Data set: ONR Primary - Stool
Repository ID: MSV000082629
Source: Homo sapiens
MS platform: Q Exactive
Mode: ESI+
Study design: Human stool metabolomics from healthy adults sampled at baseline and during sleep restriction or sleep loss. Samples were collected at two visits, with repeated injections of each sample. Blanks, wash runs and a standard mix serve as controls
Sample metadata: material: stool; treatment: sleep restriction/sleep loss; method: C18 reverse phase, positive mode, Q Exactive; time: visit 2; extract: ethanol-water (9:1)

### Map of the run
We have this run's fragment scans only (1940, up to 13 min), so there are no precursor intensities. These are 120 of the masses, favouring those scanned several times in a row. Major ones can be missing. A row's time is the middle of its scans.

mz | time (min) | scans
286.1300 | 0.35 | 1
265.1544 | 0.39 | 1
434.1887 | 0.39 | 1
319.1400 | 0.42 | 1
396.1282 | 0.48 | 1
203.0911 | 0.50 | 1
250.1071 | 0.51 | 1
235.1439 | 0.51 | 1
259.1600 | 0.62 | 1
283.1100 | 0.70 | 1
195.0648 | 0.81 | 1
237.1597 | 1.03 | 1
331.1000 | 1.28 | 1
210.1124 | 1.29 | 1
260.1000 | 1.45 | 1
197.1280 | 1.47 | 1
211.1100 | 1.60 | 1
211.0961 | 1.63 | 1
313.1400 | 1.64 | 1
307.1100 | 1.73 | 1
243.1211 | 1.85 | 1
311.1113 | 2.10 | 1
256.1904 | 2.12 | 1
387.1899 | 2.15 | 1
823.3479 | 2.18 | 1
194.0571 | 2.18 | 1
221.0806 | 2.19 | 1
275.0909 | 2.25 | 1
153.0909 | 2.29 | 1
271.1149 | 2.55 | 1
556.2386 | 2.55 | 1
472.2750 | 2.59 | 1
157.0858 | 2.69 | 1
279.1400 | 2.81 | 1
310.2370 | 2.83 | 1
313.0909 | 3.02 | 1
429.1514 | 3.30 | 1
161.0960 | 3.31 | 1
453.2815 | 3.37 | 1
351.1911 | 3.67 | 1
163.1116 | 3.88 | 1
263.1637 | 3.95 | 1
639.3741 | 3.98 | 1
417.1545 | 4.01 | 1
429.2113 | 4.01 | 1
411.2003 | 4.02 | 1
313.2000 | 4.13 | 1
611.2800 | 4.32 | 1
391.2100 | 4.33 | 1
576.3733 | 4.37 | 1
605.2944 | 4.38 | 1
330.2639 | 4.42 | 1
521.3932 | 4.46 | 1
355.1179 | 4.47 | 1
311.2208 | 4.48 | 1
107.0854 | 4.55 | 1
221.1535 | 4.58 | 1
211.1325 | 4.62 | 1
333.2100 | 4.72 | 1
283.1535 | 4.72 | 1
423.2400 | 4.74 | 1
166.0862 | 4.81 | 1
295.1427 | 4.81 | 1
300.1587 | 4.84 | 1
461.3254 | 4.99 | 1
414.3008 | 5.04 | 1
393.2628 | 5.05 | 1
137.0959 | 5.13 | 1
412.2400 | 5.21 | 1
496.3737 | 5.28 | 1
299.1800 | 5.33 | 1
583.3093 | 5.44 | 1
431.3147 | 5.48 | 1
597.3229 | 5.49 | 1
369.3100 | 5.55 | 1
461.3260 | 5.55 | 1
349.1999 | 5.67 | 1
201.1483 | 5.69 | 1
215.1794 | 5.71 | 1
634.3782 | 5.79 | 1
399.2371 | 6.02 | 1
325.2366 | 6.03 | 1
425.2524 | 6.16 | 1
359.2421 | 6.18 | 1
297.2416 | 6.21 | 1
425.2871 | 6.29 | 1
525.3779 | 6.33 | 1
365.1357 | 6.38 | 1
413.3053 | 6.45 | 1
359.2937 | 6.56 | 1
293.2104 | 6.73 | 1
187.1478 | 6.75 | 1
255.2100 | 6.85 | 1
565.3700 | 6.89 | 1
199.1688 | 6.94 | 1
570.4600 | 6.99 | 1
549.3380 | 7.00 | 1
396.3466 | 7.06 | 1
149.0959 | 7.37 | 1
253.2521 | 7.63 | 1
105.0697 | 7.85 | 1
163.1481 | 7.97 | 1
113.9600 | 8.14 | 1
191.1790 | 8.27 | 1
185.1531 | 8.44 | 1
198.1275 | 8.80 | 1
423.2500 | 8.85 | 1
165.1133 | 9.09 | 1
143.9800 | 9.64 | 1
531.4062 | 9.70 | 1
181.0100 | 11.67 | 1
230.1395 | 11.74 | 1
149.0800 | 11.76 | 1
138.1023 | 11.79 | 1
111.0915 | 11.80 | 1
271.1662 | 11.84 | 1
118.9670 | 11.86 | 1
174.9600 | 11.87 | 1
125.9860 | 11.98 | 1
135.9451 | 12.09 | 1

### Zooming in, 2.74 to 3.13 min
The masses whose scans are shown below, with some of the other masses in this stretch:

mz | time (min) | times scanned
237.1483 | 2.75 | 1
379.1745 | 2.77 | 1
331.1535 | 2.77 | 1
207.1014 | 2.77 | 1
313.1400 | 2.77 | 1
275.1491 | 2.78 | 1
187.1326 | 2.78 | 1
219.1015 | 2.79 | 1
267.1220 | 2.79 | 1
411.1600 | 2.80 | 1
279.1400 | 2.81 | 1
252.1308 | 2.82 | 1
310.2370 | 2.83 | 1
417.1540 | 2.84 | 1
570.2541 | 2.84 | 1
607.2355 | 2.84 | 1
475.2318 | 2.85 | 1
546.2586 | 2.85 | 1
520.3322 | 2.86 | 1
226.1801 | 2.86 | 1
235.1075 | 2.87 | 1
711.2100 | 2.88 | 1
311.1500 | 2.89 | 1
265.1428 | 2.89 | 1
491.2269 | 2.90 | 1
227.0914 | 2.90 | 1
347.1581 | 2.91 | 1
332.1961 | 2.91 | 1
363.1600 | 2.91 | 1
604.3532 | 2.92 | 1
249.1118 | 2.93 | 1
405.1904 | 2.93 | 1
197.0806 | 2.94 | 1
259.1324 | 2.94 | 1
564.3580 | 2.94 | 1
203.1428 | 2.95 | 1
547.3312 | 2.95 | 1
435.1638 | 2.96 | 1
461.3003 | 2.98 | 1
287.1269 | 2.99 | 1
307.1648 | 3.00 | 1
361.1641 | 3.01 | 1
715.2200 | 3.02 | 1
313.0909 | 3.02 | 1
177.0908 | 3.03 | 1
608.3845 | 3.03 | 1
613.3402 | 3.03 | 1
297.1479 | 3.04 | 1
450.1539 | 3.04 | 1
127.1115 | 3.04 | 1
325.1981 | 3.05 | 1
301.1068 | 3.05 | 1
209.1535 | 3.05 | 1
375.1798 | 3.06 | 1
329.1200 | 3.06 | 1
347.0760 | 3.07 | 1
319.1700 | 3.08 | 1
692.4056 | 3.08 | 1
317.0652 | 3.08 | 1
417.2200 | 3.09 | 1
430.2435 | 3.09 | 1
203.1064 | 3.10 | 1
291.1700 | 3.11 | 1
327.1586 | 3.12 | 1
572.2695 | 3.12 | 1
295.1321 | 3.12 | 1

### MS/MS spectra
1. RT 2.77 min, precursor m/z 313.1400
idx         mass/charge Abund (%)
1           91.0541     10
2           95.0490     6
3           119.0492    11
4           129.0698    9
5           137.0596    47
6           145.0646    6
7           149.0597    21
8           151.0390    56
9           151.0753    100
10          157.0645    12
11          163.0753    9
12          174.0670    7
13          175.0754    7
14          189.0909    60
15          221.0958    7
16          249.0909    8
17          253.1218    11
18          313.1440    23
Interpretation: By mass alone: 129.0698 C10H9+, 95.0490 C6H7O+, 91.0541 C7H7+.

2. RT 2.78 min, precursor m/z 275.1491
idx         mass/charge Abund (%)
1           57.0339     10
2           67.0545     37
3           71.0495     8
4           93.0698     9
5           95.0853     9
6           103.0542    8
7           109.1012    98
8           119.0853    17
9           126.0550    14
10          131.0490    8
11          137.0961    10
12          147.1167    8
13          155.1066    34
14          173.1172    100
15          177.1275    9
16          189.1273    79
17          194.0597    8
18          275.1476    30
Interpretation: Tentative composition C13H23O6+. A better scan would help confirm this.

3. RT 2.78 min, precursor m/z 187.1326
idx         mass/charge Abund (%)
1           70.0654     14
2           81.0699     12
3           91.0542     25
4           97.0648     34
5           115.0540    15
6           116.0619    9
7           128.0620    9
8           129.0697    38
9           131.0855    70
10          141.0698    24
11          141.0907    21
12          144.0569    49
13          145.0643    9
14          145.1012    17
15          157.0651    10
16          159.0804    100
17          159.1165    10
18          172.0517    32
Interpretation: Losses from the precursor: C2H6O to 141.0907. By mass alone: 141.0907 C8H13O2+, 97.0648 C6H9O+, 81.0699 C6H9+.

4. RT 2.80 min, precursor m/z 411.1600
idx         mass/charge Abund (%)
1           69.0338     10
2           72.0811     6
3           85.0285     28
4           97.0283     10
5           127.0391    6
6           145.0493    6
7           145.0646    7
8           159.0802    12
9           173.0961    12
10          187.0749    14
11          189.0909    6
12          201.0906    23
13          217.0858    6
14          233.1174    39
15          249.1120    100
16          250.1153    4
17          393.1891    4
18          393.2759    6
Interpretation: Formula candidates: C15H27N2O11+, score 0.73. The first would be C15H26N2O11 as [M+H]+. Under C15H27N2O11+: assigned product ions: 249.1120 C14H17O4+, 233.1174 C14H17O3+, 85.0285 C4H5O2+.

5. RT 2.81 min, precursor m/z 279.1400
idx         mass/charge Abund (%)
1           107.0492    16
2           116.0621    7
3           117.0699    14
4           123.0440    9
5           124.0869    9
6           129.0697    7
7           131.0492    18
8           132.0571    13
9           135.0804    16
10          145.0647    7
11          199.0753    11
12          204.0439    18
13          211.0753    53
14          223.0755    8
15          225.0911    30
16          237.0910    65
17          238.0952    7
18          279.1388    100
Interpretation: By mass alone: 135.0804 C9H11O+, 124.0869 C6H10N3+, 123.0440 C7H7O2+, 117.0699 C9H9+, 107.0492 C7H7O+.

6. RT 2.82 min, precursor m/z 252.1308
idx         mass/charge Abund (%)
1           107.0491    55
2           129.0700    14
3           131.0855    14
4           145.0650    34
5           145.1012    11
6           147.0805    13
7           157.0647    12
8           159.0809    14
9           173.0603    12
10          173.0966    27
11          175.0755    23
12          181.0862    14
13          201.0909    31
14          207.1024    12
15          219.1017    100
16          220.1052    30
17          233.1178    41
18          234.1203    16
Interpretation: No confident match or formula.

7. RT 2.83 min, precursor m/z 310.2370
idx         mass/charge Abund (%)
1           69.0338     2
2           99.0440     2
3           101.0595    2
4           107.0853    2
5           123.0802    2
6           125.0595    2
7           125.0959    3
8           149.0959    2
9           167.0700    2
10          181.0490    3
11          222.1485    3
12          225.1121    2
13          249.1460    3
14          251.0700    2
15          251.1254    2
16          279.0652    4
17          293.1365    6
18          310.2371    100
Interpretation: Tentative composition C18H32NO3+.

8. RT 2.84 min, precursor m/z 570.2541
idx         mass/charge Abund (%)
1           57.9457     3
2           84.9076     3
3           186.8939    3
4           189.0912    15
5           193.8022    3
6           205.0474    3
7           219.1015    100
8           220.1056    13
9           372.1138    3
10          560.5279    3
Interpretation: Fragment formulas: 219.1015 C13H15O3+, 189.0912 C12H13O2+. [M+NH4]+ of C27H36O12; a weak lead is 5'-Methoxyisolariciresinol 3alpha-O-beta-glucopyranoside, COc1cc2c(cc1O)C(c1cc(OC)c(O)c(OC)c1)C(COC1OC(CO)C(O)C(O)C1O)C(CO)C2 or something close to it.
Chance of each structure for C27H36O12 [M+NH4]+: 5'-Methoxyisolariciresinol 3alpha-O-beta-glucopyranoside, COc1cc2c(cc1O)C(c1cc(OC)c(O)c(OC)c1)C(COC1OC(CO)C(O)C(O)C1O)C(CO)C2 17%; Lyoniside, COc1cc(C2c3c(cc(OC)c(O)c3OC)CC(CO)C2COC2OCC(O)C(O)C2O)cc(OC)c1O 13%; something else 70%

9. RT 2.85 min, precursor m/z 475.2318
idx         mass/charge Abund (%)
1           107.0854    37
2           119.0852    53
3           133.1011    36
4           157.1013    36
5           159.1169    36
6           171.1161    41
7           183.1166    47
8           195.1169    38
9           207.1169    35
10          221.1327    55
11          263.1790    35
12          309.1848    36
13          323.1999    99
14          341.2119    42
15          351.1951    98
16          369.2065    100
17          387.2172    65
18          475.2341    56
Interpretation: Assigned product ions: 369.2065 C23H29O4+, 323.1999 C22H27O2+. C26H35O8+; most likely C26H34O8 as [M+H]+. No structure assigned.

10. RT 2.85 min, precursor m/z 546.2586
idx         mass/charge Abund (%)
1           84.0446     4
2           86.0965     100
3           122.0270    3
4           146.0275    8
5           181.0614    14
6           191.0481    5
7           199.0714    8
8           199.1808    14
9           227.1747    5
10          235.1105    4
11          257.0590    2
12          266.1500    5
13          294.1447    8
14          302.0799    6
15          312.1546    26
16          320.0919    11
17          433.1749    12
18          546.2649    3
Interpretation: Tentative composition C23H40N5O8S+.

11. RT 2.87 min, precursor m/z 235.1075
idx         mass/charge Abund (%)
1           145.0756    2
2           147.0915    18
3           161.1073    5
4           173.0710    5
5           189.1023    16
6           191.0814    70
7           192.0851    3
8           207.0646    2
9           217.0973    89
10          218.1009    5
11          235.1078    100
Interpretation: [M+H]+ of C12H14N2O3; best candidate, uncertain: 4-(2-hydroxyethyl)-6,7-dimethyl-1H-quinoxaline-2,3-dione, Cc1cc2[nH]c(=O)c(=O)n(CCO)c2cc1C.
Chance of each structure for C12H14N2O3 [M+H]+: 4-(2-hydroxyethyl)-6,7-dimethyl-1H-quinoxaline-2,3-dione, Cc1cc2[nH]c(=O)c(=O)n(CCO)c2cc1C 56%; something else 44%

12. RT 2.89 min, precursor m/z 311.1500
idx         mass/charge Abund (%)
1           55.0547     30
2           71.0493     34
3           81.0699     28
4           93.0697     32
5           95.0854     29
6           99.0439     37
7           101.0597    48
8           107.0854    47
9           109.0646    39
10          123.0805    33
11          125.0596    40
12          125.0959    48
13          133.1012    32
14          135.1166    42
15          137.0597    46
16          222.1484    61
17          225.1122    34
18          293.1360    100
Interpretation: By mass alone: 135.1166 C10H15+, 125.0959 C8H13O+, 125.0596 C7H9O2+, 107.0854 C8H11+, 101.0597 C5H9O2+.

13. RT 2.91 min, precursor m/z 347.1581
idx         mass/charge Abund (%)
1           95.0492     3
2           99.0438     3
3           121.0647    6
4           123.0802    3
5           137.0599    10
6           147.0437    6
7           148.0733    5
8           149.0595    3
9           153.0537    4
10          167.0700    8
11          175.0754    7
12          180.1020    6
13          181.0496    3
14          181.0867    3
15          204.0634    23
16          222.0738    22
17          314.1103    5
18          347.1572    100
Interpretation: C16H24N2NaO5+; most likely C16H24N2O5 as [M+Na]+. No structure assigned. A better scan would help confirm this.

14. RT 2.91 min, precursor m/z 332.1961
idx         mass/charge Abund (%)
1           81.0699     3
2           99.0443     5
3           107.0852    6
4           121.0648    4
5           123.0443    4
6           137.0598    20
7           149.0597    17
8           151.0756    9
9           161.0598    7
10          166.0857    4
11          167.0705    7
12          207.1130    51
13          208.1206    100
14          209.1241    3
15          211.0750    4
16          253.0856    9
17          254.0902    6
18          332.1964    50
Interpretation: Formula candidates: C18H26N3O3+, score 0.67. The first would be C18H25N3O3 as [M+H]+. Under C18H26N3O3+: fragment formulas: 207.1130 C11H15N2O2+, 137.0598 C8H9O2+.

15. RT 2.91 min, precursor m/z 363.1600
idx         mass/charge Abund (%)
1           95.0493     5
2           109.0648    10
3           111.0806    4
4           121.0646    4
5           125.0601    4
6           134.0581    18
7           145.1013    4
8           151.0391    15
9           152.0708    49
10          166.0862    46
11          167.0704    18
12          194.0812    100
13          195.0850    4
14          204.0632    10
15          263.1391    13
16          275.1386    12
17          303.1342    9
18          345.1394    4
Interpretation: By mass alone: 167.0704 C9H11O3+, 152.0708 C8H10NO2+, 109.0648 C7H9O+.

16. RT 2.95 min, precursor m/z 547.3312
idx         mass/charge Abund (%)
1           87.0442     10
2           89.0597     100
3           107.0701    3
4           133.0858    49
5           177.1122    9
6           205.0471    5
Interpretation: [M+H]+ of C24H50O13; probably dodecaethylene glycol, OCCOCCOCCOCCOCCOCCOCCOCCOCCOCCOCCOCCO or a near isomer.
Chance of each structure for C24H50O13 [M+H]+: dodecaethylene glycol, OCCOCCOCCOCCOCCOCCOCCOCCOCCOCCOCCOCCO 49%; something else 51%

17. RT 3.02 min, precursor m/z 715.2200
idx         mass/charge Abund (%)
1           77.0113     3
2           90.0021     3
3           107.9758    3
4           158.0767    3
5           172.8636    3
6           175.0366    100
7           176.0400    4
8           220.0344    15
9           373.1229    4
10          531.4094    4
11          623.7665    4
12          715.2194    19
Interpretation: Tentative composition C33H40NaO16+. A better scan would help confirm this.

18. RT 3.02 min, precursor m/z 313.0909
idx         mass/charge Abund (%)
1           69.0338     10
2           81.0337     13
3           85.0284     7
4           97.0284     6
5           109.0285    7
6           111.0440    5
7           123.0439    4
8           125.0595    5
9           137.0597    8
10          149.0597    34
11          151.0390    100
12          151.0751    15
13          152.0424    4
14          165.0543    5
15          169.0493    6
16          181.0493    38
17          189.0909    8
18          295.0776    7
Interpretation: Composition C14H17O8+; not identified further. A better scan would help confirm this.

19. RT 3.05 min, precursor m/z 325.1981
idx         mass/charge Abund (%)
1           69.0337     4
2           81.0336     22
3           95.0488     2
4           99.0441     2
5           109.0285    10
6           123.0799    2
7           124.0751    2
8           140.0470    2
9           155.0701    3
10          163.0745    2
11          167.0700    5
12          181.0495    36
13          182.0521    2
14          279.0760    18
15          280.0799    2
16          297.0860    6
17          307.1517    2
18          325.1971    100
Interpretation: By mass alone: 109.0285 C6H5O2+, 99.0441 C5H7O2+, 95.0488 C6H7O+, 81.0336 C5H5O+, 69.0337 C4H5O+.

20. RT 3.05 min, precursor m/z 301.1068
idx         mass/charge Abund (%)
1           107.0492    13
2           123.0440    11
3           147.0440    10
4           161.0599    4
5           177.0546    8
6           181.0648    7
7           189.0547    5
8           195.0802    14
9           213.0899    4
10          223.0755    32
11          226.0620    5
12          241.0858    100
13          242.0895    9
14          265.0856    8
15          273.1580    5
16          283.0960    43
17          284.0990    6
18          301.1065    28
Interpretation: Composition C17H17O5+; not identified further.
Chance of each structure for C17H16O5 [M+H]+: O=C(O)C=Cc1ccc(O)c(O)c1CCc1ccc(O)cc1 6%; O=C1CC(c2ccc(O)c(O)c2)C(Cc2ccc(O)cc2)O1 (in silico) 4%; something else 90%

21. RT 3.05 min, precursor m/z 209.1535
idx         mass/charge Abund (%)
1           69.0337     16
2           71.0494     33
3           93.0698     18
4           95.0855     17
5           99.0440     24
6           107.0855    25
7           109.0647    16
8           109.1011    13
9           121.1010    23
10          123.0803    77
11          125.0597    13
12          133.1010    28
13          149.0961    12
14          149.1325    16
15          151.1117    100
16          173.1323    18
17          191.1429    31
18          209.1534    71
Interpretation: C13H21O2+; most likely C13H20O2 as [M+H]+. No structure assigned.
Chance of each structure for C13H20O2 [M+H]+: CC(=O)C=CC12OC1(C)CCCC2(C)C 29%; hydroxy-beta-ionone, CC(=O)C=CC1=C(C)CC(O)CC1(C)C 11%; something else 60%

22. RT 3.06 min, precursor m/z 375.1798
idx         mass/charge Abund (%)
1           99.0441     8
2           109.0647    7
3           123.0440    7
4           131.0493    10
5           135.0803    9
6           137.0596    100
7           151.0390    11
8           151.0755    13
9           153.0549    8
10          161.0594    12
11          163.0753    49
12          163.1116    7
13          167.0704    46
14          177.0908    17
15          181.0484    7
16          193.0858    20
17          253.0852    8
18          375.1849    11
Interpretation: Composition C21H27O6+; not identified further.
Chance of each structure: COc1cc(CC(CO)C(CO)Cc2cc(OC)c(O)c(OC)c2)ccc1O as [M+H-H2O]+ 18%; COc1cc(CC2COCC2Cc2cc(OC)c(O)c(OC)c2)ccc1O as [M+H]+ (in silico) 4%; something else 78%

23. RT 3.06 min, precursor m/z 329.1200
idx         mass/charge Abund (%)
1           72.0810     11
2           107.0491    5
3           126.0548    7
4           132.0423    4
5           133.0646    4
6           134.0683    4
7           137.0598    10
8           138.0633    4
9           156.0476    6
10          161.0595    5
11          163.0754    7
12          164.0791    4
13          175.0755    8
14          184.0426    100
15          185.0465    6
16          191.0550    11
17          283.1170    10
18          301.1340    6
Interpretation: Formula candidates: C11H25N2O5S2+, score 0.26. By mass alone: 137.0598 C8H9O2+, 126.0548 C6H8NO2+, 72.0810 C4H10N+.

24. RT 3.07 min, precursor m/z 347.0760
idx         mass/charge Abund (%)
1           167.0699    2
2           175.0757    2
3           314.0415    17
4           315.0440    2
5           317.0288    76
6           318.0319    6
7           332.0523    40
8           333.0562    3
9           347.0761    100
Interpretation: Composition C17H15O8+; not identified further.

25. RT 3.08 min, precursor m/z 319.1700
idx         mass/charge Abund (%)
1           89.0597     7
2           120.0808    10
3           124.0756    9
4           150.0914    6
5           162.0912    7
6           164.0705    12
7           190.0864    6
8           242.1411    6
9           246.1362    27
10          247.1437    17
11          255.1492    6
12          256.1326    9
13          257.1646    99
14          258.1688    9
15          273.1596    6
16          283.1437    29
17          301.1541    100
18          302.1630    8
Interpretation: By mass alone: 124.0756 C7H10NO+, 120.0808 C8H10N+, 89.0597 C4H9O2+.

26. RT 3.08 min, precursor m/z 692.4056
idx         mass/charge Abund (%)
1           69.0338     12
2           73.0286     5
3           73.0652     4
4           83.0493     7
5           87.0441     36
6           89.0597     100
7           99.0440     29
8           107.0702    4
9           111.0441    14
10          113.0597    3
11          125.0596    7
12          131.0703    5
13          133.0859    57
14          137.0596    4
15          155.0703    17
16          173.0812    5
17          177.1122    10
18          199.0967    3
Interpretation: C30H62NO16+; most likely C30H58O16 as [M+NH4]+. No structure assigned.

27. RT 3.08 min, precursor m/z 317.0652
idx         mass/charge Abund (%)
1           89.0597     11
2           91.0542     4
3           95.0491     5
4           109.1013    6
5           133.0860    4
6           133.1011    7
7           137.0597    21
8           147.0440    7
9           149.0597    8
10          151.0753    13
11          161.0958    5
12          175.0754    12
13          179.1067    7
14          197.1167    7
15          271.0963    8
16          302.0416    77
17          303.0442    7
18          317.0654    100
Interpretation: Composition C16H13O7+; not identified further.

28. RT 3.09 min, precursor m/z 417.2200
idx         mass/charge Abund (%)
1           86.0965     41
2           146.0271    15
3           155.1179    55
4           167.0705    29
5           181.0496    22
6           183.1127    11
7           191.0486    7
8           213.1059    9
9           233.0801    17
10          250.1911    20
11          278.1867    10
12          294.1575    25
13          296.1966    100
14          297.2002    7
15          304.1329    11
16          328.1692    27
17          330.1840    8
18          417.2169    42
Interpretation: By mass alone: 167.0705 C9H11O3+, 155.1179 C8H15N2O+, 86.0965 C5H12N+. Commonly read as 86.0965 (leucine or isoleucine immonium), though other structures fit.

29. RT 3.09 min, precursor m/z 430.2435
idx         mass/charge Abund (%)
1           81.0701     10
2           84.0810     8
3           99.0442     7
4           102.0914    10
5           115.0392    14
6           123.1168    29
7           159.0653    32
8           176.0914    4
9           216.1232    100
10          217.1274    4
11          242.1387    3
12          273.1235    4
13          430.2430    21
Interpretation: [M+H]+ of C21H35NO8, probably COC(=O)CCC(=O)OCCN1C(C)(C)CC(OC(=O)CCC(=O)OC)CC1(C)C.
Chance of each structure for C21H35NO8 [M+H]+: COC(=O)CCC(=O)OCCN1C(C)(C)CC(OC(=O)CCC(=O)OC)CC1(C)C 78%; something else 22%

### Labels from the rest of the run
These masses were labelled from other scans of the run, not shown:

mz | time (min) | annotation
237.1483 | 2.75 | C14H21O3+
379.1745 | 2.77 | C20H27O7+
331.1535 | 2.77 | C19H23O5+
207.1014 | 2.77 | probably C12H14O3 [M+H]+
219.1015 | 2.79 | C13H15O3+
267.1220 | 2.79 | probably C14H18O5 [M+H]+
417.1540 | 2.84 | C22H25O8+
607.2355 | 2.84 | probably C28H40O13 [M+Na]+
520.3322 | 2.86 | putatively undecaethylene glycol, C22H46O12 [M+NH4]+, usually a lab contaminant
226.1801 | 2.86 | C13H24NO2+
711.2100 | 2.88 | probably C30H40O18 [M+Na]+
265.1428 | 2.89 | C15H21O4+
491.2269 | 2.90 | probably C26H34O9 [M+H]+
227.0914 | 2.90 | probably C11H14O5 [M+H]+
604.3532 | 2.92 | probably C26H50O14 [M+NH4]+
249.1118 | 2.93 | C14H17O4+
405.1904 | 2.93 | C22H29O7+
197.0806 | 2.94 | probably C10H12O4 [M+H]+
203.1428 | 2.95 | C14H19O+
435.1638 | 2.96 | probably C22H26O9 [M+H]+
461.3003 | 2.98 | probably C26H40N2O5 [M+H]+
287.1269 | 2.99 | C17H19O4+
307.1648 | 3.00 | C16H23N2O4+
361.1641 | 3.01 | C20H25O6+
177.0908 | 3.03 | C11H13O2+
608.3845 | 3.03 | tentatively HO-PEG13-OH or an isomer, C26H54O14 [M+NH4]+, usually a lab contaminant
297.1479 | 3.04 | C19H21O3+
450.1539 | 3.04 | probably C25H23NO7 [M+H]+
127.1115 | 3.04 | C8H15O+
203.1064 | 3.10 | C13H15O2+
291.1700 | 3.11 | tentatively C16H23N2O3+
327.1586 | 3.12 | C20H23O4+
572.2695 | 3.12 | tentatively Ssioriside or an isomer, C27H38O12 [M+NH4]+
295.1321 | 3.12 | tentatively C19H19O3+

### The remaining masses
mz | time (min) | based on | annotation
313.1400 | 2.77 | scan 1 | unassigned
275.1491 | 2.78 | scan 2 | tentatively C13H23O6+
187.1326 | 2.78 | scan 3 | unassigned
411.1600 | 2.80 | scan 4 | unassigned
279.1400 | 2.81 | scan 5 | unassigned
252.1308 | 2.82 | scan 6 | unassigned
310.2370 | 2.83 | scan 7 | tentatively C18H32NO3+
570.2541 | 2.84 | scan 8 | tentatively 5'-Methoxyisolariciresinol 3alpha-O-beta-glucopyranoside or an isomer, C27H36O12 [M+NH4]+
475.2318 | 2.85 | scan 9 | probably C26H34O8 [M+H]+
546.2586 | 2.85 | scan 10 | tentatively C23H40N5O8S+
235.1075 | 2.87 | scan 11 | tentatively 4-(2-hydroxyethyl)-6,7-dimethyl-1H-quinoxaline-2,3-dione, C12H14N2O3 [M+H]+
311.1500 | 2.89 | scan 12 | unassigned
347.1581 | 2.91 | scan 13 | probably C16H24N2O5 [M+Na]+
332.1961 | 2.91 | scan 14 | unassigned
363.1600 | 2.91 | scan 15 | unassigned
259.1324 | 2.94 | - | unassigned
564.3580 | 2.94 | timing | probably [M+NH4]+ of the molecule that gives 547.3312 (likely dodecaethylene glycol or an isomer), usually a lab contaminant
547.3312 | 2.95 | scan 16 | likely dodecaethylene glycol or an isomer, C24H50O13 [M+H]+, usually a lab contaminant
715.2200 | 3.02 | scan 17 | tentatively C33H40NaO16+
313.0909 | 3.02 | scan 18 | probably C14H17O8+
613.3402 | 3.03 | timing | probably [M+Na]+ of the molecule that gives 608.3845 (tentatively HO-PEG13-OH or an isomer), usually a lab contaminant
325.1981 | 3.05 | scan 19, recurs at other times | unassigned (perhaps background, or a peak's tail)
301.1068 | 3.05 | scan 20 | C17H17O5+
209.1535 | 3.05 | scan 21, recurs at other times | probably C13H20O2 [M+H]+ (perhaps background, or a peak's tail)
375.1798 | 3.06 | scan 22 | C21H27O6+
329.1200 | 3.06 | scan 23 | unassigned
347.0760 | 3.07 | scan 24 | C17H15O8+
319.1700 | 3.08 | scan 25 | unassigned
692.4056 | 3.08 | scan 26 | probably C30H58O16 [M+NH4]+
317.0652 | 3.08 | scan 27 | C16H13O7+
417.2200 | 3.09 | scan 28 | unassigned
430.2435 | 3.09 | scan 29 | likely COC(=O)CCC(=O)OCCN1C(C)(C)CC(OC(=O)CCC(=O)OC)CC1(C)C, C21H35NO8 [M+H]+, usually a lab contaminant

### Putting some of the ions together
- At 2.95 min, 2 masses probably come from one molecule, likely dodecaethylene glycol or an isomer (C24H50O13), usually a lab contaminant: 547.3312 [M+H]+ and 564.3580 [M+NH4]+.
- At 3.03 min, 2 masses probably come from one molecule, tentatively HO-PEG13-OH or an isomer (C26H54O14), usually a lab contaminant: 608.3845 [M+NH4]+ and 613.3402 [M+Na]+.